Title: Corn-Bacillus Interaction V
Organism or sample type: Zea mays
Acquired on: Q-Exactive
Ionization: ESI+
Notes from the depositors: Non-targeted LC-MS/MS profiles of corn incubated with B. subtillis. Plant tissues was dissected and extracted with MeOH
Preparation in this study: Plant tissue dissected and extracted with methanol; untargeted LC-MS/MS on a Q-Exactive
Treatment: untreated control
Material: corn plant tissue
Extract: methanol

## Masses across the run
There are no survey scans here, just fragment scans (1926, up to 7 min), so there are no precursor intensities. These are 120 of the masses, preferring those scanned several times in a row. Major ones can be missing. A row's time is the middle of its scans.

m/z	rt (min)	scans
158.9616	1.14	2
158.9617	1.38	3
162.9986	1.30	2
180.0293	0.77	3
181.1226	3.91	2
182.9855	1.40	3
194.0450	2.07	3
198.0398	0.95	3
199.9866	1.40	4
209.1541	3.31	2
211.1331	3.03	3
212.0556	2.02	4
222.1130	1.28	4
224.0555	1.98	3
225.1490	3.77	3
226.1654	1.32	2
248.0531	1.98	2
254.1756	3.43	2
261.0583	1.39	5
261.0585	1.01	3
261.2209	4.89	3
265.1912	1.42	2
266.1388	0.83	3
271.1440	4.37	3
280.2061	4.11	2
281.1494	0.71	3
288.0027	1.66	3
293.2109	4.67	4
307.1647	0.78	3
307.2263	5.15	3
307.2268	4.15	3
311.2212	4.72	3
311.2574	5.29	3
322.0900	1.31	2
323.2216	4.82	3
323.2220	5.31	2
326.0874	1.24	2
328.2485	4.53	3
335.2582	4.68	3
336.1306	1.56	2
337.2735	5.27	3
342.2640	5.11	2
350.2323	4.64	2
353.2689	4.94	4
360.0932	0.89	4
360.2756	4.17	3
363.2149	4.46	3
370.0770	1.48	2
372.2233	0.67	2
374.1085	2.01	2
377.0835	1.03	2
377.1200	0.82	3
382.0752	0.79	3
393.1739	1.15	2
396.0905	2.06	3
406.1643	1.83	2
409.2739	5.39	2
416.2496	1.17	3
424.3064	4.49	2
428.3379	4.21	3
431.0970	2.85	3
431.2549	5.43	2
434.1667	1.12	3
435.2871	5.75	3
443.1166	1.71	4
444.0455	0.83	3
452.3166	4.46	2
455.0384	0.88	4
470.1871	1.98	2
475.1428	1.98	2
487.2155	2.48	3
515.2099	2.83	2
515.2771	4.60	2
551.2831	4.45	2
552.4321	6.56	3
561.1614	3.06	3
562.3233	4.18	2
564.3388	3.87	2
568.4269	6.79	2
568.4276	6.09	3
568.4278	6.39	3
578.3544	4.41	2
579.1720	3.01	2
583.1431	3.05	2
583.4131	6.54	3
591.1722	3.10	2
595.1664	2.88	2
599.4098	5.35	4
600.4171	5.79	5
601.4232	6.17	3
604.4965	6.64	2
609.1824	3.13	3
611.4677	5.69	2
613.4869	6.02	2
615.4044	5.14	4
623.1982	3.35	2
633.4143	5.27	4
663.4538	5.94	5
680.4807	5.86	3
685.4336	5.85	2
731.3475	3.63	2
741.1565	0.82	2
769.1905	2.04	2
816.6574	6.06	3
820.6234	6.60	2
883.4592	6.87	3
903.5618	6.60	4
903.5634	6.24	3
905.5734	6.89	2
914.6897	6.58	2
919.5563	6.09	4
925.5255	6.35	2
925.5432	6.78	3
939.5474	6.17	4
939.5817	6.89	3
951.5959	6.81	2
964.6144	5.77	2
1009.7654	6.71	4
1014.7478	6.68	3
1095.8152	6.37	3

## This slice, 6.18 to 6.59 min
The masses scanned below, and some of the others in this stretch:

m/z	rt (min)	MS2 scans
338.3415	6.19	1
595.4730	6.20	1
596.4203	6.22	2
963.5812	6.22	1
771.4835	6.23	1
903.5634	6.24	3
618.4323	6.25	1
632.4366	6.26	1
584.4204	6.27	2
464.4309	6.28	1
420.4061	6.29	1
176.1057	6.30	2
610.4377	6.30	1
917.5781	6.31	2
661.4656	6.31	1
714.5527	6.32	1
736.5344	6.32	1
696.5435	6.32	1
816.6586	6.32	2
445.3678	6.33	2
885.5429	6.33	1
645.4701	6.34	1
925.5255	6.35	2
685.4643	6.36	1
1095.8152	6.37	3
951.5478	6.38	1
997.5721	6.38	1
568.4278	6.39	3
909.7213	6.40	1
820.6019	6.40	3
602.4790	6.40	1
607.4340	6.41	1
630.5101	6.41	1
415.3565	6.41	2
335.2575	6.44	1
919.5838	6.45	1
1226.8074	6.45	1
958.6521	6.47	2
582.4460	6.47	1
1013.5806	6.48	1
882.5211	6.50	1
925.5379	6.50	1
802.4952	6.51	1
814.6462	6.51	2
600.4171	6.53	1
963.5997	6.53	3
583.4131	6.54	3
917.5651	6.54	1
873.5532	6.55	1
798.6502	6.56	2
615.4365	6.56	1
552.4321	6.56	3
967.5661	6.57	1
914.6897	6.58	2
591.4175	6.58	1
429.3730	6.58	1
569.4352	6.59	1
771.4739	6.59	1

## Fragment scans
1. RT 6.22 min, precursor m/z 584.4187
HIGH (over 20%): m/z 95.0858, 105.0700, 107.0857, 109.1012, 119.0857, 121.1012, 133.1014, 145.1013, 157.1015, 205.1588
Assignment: By mass alone: 157.1015 C12H13+, 145.1013 C11H13+, 133.1014 C10H13+, 119.0857 C9H11+, 109.1012 C8H13+, 107.0857 C8H11+, 105.0700 C8H9+, 95.0858 C7H11+. Tentative formulas, best first: C32H58NO8+ 0.16.

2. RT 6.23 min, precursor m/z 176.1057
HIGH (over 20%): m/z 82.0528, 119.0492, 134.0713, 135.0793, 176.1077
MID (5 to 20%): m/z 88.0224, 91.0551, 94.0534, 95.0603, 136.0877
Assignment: By mass alone: 134.0713 C7H8N3+.

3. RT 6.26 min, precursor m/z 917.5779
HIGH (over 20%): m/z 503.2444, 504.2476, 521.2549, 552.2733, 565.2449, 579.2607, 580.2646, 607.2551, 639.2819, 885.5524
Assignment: Tentative composition C56H77N4O7+.
Ranked candidates for C56H76N4O7 [M+H]+: C=Cc1c(C)c2cc3nc(c4c5nc(cc6[nH]c(cc1[nH]2)c(C)c6CC)C(C)=C5C(=O)OC4(OC)C(=O)OC)C(CCC(=O)OCC=C(C)CCCC(C)CCCC(C)CCCC(C)C)C3C: 26%; C=Cc1c2[nH]c(c1C)C=C1N=C(C(=C(O)C(=O)OC)C3=NC(=CC4=NC(=C2)C(C)=C4CC)C(C)=C3C(=O)OC)C(CCC(=O)OCC=C(C)CCCC(C)CCCC(C)CCCC(C)C)C1C: 4%; none of these: 70%
Peak assignments: 885.5524 C55H73N4O6+ (loss of CH4O); 639.2819 C36H39N4O7+; 607.2551 C35H35N4O6+; 579.2607 C34H35N4O5+; 565.2449 C33H33N4O5+

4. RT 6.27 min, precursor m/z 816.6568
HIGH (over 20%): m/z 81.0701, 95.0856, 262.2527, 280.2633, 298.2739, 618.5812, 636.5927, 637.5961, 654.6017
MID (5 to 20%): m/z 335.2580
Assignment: C46H90NO10+; most likely C46H89NO10 as [M+H]+. No structure assigned.
Peak assignments: 654.6017 C40H80NO5+; 636.5927 C40H78NO4+; 618.5812 C40H76NO3+; 335.2580 C21H35O3+; 298.2739 C18H36NO2+; 280.2633 C18H34NO+; 262.2527 C18H32N+; 95.0856 C7H11+; 81.0701 C6H9+

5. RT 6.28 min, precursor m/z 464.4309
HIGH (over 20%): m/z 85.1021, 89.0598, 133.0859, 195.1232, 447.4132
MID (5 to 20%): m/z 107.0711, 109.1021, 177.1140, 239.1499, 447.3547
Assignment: Tentatively 2-[2-[2-(2-octadecoxyethoxy)ethoxy]ethoxy]ethanol, CCCCCCCCCCCCCCCCCCOCCOCCOCCOCCO or a related isomer (C26H54O5, [M+NH4]+). Class: Organooxygen compounds.
Peak assignments: 195.1232 C8H19O5+; 109.1021 C8H13+; 107.0711 C4H11O3+; 85.1021 C6H13+

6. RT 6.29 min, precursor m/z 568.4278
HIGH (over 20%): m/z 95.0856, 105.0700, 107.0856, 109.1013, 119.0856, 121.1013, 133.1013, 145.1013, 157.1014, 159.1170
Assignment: By mass alone: 159.1170 C12H15+, 157.1014 C12H13+, 145.1013 C11H13+, 133.1013 C10H13+, 119.0856 C9H11+, 109.1013 C8H13+, 107.0856 C8H11+, 105.0700 C8H9+, 95.0856 C7H11+. Tentative formulas, best first: C36H59NO2P+ 0.13.

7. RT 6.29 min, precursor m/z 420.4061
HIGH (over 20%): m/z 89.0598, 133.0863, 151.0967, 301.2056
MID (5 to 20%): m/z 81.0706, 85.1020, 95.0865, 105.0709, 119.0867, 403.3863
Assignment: Tentatively 2-[2-(2-octadecoxyethoxy)ethoxy]ethanol, CCCCCCCCCCCCCCCCCCOCCOCCOCCO or a related isomer (C24H50O4, [M+NH4]+). Class: Organooxygen compounds.
Peak assignments: 151.0967 C6H15O4+; 105.0709 C8H9+; 95.0865 C7H11+; 85.1020 C6H13+; 81.0706 C6H9+

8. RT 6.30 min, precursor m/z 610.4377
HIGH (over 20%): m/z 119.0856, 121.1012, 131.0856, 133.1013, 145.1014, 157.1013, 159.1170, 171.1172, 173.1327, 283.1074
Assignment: By mass alone: 173.1327 C13H17+, 171.1172 C13H15+, 159.1170 C12H15+, 157.1013 C12H13+, 145.1014 C11H13+, 133.1013 C10H13+, 131.0856 C10H11+, 119.0856 C9H11+.

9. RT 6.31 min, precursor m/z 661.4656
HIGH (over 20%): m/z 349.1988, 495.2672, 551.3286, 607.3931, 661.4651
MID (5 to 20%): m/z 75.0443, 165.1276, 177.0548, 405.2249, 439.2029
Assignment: Tentative composition C37H66NaO8+.

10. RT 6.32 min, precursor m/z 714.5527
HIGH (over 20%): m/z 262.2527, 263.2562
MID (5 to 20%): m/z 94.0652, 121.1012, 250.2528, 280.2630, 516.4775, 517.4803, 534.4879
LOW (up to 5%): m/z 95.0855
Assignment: A weak lead: HexCer 34:2;O3, C40H75NO9, [M+H]+.
Peak assignments: 534.4879 C34H64NO3+; 516.4775 C34H62NO2+; 280.2630 C18H34NO+; 262.2527 C18H32N+; 250.2528 C17H32N+; 95.0855 C7H11+; 94.0652 C6H8N+

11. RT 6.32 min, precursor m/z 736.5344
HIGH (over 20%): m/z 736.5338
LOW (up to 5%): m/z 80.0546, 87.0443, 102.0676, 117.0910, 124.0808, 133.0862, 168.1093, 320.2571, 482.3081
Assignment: Appears at about the same time as scan 10, and together they fit one molecule, C40H75NO9, as [M+H]+ there and [M+Na]+ here. A weak lead: HexCer 34:2;O3, C40H75NO9, [M+Na]+.
Peak assignments: 736.5338 C40H75NNaO9+ precursor; 482.3081 C24H45NNaO7+; 117.0910 C6H13O2+; 87.0443 C4H7O2+

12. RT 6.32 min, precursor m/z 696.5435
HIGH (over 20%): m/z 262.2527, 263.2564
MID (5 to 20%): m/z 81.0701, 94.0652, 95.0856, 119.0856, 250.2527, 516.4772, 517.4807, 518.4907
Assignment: Elutes with scan 10, and the two masses fit one molecule, C40H75NO9, as [M+H]+ there and [M+H-H2O]+ here. Without that clue: A weak lead: HexCer 34:3;O2, C40H73NO8, [M+H]+.
Peak assignments: 516.4772 C34H62NO2+; 262.2527 C18H32N+; 250.2527 C17H32N+; 119.0856 C9H11+; 95.0856 C7H11+; 94.0652 C6H8N+; 81.0701 C6H9+

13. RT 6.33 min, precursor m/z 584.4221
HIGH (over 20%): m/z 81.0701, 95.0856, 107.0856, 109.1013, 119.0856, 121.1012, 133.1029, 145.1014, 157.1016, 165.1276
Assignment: By mass alone: 165.1276 C11H17O+, 157.1016 C12H13+, 145.1014 C11H13+, 119.0856 C9H11+, 109.1013 C8H13+, 107.0856 C8H11+, 95.0856 C7H11+, 81.0701 C6H9+. Tentative formulas, best first: C38H54N3O2+ 0.09.

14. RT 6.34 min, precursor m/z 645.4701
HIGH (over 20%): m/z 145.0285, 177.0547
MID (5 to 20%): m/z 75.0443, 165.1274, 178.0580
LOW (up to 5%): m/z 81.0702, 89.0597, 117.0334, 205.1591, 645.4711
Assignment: Tentative composition C39H65O7+. A better scan would help confirm this.
Ranked candidates: COc1cc(C=CC(=O)OCCCCCCCCCCCCCCCCCCCCCCCCCC(=O)OCC(O)CO)ccc1O as [M+H-H2O]+: 17%; COc1cc(C=CC(=O)OCC2COC(=O)CCCCCCCCCCCCCCCCCCCCCCCCCO2)ccc1O as [M+H]+ (in silico): 7%; none of these: 76%
Peak assignments: 645.4711 C39H65O7+ precursor; 177.0547 C10H9O3+; 165.1274 C11H17O+; 145.0285 C9H5O2+; 75.0443 C3H7O2+

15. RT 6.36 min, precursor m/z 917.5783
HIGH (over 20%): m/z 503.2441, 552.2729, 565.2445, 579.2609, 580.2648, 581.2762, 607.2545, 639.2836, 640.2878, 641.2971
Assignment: Unassigned.

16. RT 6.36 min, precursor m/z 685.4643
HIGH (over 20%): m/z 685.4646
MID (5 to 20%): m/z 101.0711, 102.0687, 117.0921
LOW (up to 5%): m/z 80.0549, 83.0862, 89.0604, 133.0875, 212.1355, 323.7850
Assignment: Ion formula C39H66NaO8+; adduct and structure open. This ion alone may not settle the call.

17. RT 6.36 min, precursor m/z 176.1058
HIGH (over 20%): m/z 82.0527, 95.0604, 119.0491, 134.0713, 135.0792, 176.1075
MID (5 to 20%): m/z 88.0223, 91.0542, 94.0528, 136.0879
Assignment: By mass alone: 134.0713 C7H8N3+, 91.0542 C7H7+.

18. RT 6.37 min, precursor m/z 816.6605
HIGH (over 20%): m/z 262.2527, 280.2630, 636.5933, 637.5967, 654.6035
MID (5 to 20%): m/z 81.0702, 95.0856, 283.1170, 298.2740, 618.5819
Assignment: C46H90NO10+; most likely C46H89NO10 as [M+H]+. No structure assigned.
Peak assignments: 654.6035 C40H80NO5+; 636.5933 C40H78NO4+; 618.5819 C40H76NO3+; 298.2740 C18H36NO2+; 283.1170 C14H19O6+; 280.2630 C18H34NO+; 262.2527 C18H32N+; 95.0856 C7H11+; 81.0702 C6H9+

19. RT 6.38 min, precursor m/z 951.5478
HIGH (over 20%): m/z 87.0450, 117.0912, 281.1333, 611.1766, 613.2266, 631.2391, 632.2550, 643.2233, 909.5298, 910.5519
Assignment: By mass alone: 117.0912 C6H13O2+, 87.0450 C4H7O2+.

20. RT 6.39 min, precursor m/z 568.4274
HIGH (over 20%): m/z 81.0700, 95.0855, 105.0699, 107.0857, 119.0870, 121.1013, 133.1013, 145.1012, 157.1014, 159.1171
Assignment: By mass alone: 159.1171 C12H15+, 157.1014 C12H13+, 145.1012 C11H13+, 133.1013 C10H13+, 107.0857 C8H11+, 105.0699 C8H9+, 95.0855 C7H11+, 81.0700 C6H9+.

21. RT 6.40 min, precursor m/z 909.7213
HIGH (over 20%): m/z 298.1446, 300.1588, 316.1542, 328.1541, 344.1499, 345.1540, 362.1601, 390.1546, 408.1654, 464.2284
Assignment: Tentative composition C57H97O8+. This ion alone may not settle the call. Much of the strong signal is not assigned to this ion.

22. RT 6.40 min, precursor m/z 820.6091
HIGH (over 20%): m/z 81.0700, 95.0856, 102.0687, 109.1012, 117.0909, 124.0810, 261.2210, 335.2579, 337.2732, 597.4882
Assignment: By mass alone: 109.1012 C8H13+, 95.0856 C7H11+, 81.0700 C6H9+.

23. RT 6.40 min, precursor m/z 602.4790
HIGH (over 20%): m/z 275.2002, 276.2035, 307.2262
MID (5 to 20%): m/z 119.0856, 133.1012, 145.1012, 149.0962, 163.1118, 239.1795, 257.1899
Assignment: Tentative composition C37H64NO5+.
Peak assignments: 307.2262 C19H31O3+; 275.2002 C18H27O2+; 257.1899 C18H25O+; 239.1795 C18H23+; 163.1118 C11H15O+; 149.0962 C10H13O+; 145.1012 C11H13+; 133.1012 C10H13+; 119.0856 C9H11+

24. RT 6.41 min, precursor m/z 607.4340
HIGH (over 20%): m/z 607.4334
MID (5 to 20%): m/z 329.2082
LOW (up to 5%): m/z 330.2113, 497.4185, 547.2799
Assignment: Tentative composition C37H60NaO5+.
Peak assignments: 607.4334 C37H60NaO5+ precursor; 329.2082 C19H30NaO3+

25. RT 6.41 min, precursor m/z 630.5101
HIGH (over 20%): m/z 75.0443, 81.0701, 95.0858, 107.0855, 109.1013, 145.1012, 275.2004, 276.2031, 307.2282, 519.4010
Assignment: C39H68NO5+; most likely C39H64O5 as [M+NH4]+. No structure assigned.
Peak assignments: 307.2282 C19H31O3+; 275.2004 C18H27O2+; 145.1012 C11H13+; 109.1013 C8H13+; 107.0855 C8H11+; 95.0858 C7H11+; 81.0701 C6H9+; 75.0443 C3H7O2+

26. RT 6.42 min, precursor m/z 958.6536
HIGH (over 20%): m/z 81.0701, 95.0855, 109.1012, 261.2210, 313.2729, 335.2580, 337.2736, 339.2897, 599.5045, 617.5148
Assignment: By mass alone: 109.1012 C8H13+, 95.0855 C7H11+, 81.0701 C6H9+.

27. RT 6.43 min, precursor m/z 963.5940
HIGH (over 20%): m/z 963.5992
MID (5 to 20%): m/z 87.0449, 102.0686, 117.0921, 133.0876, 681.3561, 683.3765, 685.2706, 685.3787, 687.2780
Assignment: Tentative composition C48H85N2O17+. What was isolated is the M+2 isotope of that ion.

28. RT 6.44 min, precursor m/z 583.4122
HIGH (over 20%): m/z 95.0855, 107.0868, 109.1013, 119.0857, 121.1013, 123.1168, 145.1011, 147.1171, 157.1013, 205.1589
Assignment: Tentative composition C40H55O3+.
Ranked candidates for C40H54O3 [M+H]+: Adonixanthin, CC(C=CC=C(C)C=CC1=C(C)CC(O)CC1(C)C)=CC=CC=C(C)C=CC=C(C)C=CC1=C(C)C(=O)C(O)CC1(C)C: 11%; none of these: 89%
Peak assignments: 205.1589 C14H21O+; 157.1013 C12H13+; 147.1171 C11H15+; 145.1011 C11H13+; 123.1168 C9H15+; 119.0857 C9H11+; 109.1013 C8H13+; 95.0855 C7H11+

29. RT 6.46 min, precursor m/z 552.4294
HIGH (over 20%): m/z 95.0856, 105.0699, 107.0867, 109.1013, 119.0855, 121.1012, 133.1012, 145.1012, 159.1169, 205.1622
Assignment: By mass alone: 159.1169 C12H15+, 145.1012 C11H13+, 133.1012 C10H13+, 119.0855 C9H11+, 109.1013 C8H13+, 105.0699 C8H9+, 95.0856 C7H11+. Tentative formulas, best first: C29H62NO6S+ 0.14.

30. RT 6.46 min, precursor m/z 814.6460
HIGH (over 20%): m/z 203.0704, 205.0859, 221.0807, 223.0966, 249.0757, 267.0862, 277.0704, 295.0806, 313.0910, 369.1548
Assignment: Unknown.

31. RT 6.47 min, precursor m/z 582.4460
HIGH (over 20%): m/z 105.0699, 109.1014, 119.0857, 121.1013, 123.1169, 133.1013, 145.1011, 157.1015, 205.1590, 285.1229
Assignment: By mass alone: 157.1015 C12H13+, 145.1011 C11H13+, 133.1013 C10H13+, 123.1169 C9H15+, 119.0857 C9H11+, 109.1014 C8H13+, 105.0699 C8H9+.

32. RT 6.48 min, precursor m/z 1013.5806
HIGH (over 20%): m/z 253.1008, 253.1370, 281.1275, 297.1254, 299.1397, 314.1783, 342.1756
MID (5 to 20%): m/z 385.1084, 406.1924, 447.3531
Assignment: Not annotated.

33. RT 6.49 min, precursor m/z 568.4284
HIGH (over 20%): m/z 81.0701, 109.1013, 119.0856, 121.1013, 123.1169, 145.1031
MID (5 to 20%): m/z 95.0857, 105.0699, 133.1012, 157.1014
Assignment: By mass alone: 157.1014 C12H13+, 133.1012 C10H13+, 123.1169 C9H15+, 119.0856 C9H11+, 109.1013 C8H13+, 105.0699 C8H9+, 95.0857 C7H11+, 81.0701 C6H9+.

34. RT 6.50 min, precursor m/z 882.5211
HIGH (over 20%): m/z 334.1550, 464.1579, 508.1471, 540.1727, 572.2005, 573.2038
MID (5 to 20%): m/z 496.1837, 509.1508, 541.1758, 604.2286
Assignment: Unassigned.

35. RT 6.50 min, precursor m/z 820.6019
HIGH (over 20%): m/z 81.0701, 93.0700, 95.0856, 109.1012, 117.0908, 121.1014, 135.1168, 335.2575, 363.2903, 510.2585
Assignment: By mass alone: 135.1168 C10H15+, 109.1012 C8H13+, 95.0856 C7H11+, 93.0700 C7H9+, 81.0701 C6H9+.

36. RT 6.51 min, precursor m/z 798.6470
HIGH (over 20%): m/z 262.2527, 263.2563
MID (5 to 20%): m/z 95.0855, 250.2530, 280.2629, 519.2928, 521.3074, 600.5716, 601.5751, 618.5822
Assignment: A weak lead: HexCer 40:2;O3, C46H87NO9, [M+H]+.
Peak assignments: 618.5822 C40H76NO3+; 601.5751 C37H77O5+; 600.5716 C40H74NO2+; 280.2629 C18H34NO+; 262.2527 C18H32N+; 250.2530 C17H32N+; 95.0855 C7H11+

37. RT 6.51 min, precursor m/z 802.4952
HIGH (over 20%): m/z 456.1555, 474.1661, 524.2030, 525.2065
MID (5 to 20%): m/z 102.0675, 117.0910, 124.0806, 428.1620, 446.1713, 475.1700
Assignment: No confident match or formula.

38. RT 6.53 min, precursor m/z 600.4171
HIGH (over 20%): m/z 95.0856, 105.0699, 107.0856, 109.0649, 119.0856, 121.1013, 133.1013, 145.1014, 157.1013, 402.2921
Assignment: By mass alone: 157.1013 C12H13+, 145.1014 C11H13+, 133.1013 C10H13+, 119.0856 C9H11+, 109.0649 C7H9O+, 107.0856 C8H11+, 105.0699 C8H9+, 95.0856 C7H11+. Tentative formulas, best first: C36H59NO4P+ 0.20.

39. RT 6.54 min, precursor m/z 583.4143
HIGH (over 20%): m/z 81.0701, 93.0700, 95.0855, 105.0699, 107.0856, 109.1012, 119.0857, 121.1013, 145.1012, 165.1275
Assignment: C40H55O3+; most likely C40H54O3 as [M+H]+. No structure assigned. Class: Prenol lipids. A better scan would help confirm this.
Peak assignments: 165.1275 C11H17O+; 145.1012 C11H13+; 119.0857 C9H11+; 109.1012 C8H13+; 107.0856 C8H11+; 105.0699 C8H9+; 95.0855 C7H11+; 93.0700 C7H9+; 81.0701 C6H9+

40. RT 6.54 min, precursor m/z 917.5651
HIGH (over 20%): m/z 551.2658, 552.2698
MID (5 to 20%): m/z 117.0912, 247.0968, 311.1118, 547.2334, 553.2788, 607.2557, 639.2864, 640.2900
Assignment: By mass alone: 117.0912 C6H13O2+.

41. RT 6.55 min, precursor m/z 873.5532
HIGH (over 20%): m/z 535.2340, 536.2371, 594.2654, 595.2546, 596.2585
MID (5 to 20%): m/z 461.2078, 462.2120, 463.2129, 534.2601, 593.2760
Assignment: Unassigned.

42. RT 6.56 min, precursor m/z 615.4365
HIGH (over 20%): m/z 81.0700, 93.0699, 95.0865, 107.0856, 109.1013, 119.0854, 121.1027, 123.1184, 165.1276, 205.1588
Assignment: By mass alone: 165.1276 C11H17O+, 119.0854 C9H11+, 109.1013 C8H13+, 107.0856 C8H11+, 93.0699 C7H9+, 81.0700 C6H9+.

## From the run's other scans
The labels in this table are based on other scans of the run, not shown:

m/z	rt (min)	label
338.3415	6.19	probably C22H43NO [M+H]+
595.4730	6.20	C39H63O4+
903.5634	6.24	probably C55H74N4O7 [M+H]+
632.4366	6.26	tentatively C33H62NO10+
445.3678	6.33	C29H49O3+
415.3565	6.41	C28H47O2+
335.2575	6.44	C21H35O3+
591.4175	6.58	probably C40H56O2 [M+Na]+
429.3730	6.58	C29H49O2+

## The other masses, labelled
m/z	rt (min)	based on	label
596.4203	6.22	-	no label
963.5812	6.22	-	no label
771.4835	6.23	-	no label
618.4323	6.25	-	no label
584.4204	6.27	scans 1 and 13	no label
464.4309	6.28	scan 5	tentatively 2-[2-[2-(2-octadecoxyethoxy)ethoxy]ethoxy]ethanol or an isomer, C26H54O5 [M+NH4]+, usually a lab contaminant
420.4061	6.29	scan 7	tentatively 2-[2-(2-octadecoxyethoxy)ethoxy]ethanol or an isomer, C24H50O4 [M+NH4]+, usually a lab contaminant
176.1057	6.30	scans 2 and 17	no label
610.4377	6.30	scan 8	no label
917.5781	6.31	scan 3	tentatively C56H77N4O7+
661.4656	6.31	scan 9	tentatively C37H66NaO8+
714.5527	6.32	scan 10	tentatively HexCer 34:2;O3, C40H75NO9 [M+H]+
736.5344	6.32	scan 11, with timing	probably [M+Na]+ of the molecule that gives 714.5527 (tentatively HexCer 34:2;O3)
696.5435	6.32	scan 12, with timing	tentatively HexCer 34:3;O2, C40H73NO8 [M+H]+, though it may just be [M+H-H2O]+ of the molecule that gives 714.5527 (tentatively HexCer 34:2;O3)
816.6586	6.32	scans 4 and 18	probably C46H89NO10 [M+H]+
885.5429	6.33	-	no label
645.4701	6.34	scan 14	tentatively C39H65O7+
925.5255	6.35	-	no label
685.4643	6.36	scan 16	probably C39H66NaO8+
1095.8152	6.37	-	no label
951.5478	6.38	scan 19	no label
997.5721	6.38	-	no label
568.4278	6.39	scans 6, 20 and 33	no label
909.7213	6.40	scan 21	tentatively C57H97O8+ (the spectrum may be mixed)
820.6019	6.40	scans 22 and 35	no label
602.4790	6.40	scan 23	tentatively C37H64NO5+
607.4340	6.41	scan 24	tentatively C37H60NaO5+
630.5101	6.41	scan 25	probably C39H64O5 [M+NH4]+
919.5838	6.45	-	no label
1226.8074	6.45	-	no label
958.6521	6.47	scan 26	no label
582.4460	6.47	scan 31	no label
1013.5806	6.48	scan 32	no label
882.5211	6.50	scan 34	no label
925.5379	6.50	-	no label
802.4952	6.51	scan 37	no label
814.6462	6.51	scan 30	no label
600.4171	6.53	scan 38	no label
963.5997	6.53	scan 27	perhaps an isotope peak of C48H85N2O17+
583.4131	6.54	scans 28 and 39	probably C40H54O3 [M+H]+
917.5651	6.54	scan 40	no label
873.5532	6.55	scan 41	no label
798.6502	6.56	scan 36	tentatively HexCer 40:2;O3, C46H87NO9 [M+H]+
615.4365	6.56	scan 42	no label
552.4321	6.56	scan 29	no label
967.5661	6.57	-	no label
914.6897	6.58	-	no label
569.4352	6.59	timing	probably [M+H]+ of the molecule that gives 591.4175 (C40H56O2)
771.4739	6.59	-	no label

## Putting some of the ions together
- At 6.32 min, 2 masses probably come from one molecule, tentatively HexCer 34:2;O3 (C40H75NO9): 714.5527 [M+H]+ and 736.5344 [M+Na]+.
- At 6.58 min, 2 masses probably come from one molecule, C40H56O2: 591.4175 [M+Na]+ and 569.4352 [M+H]+.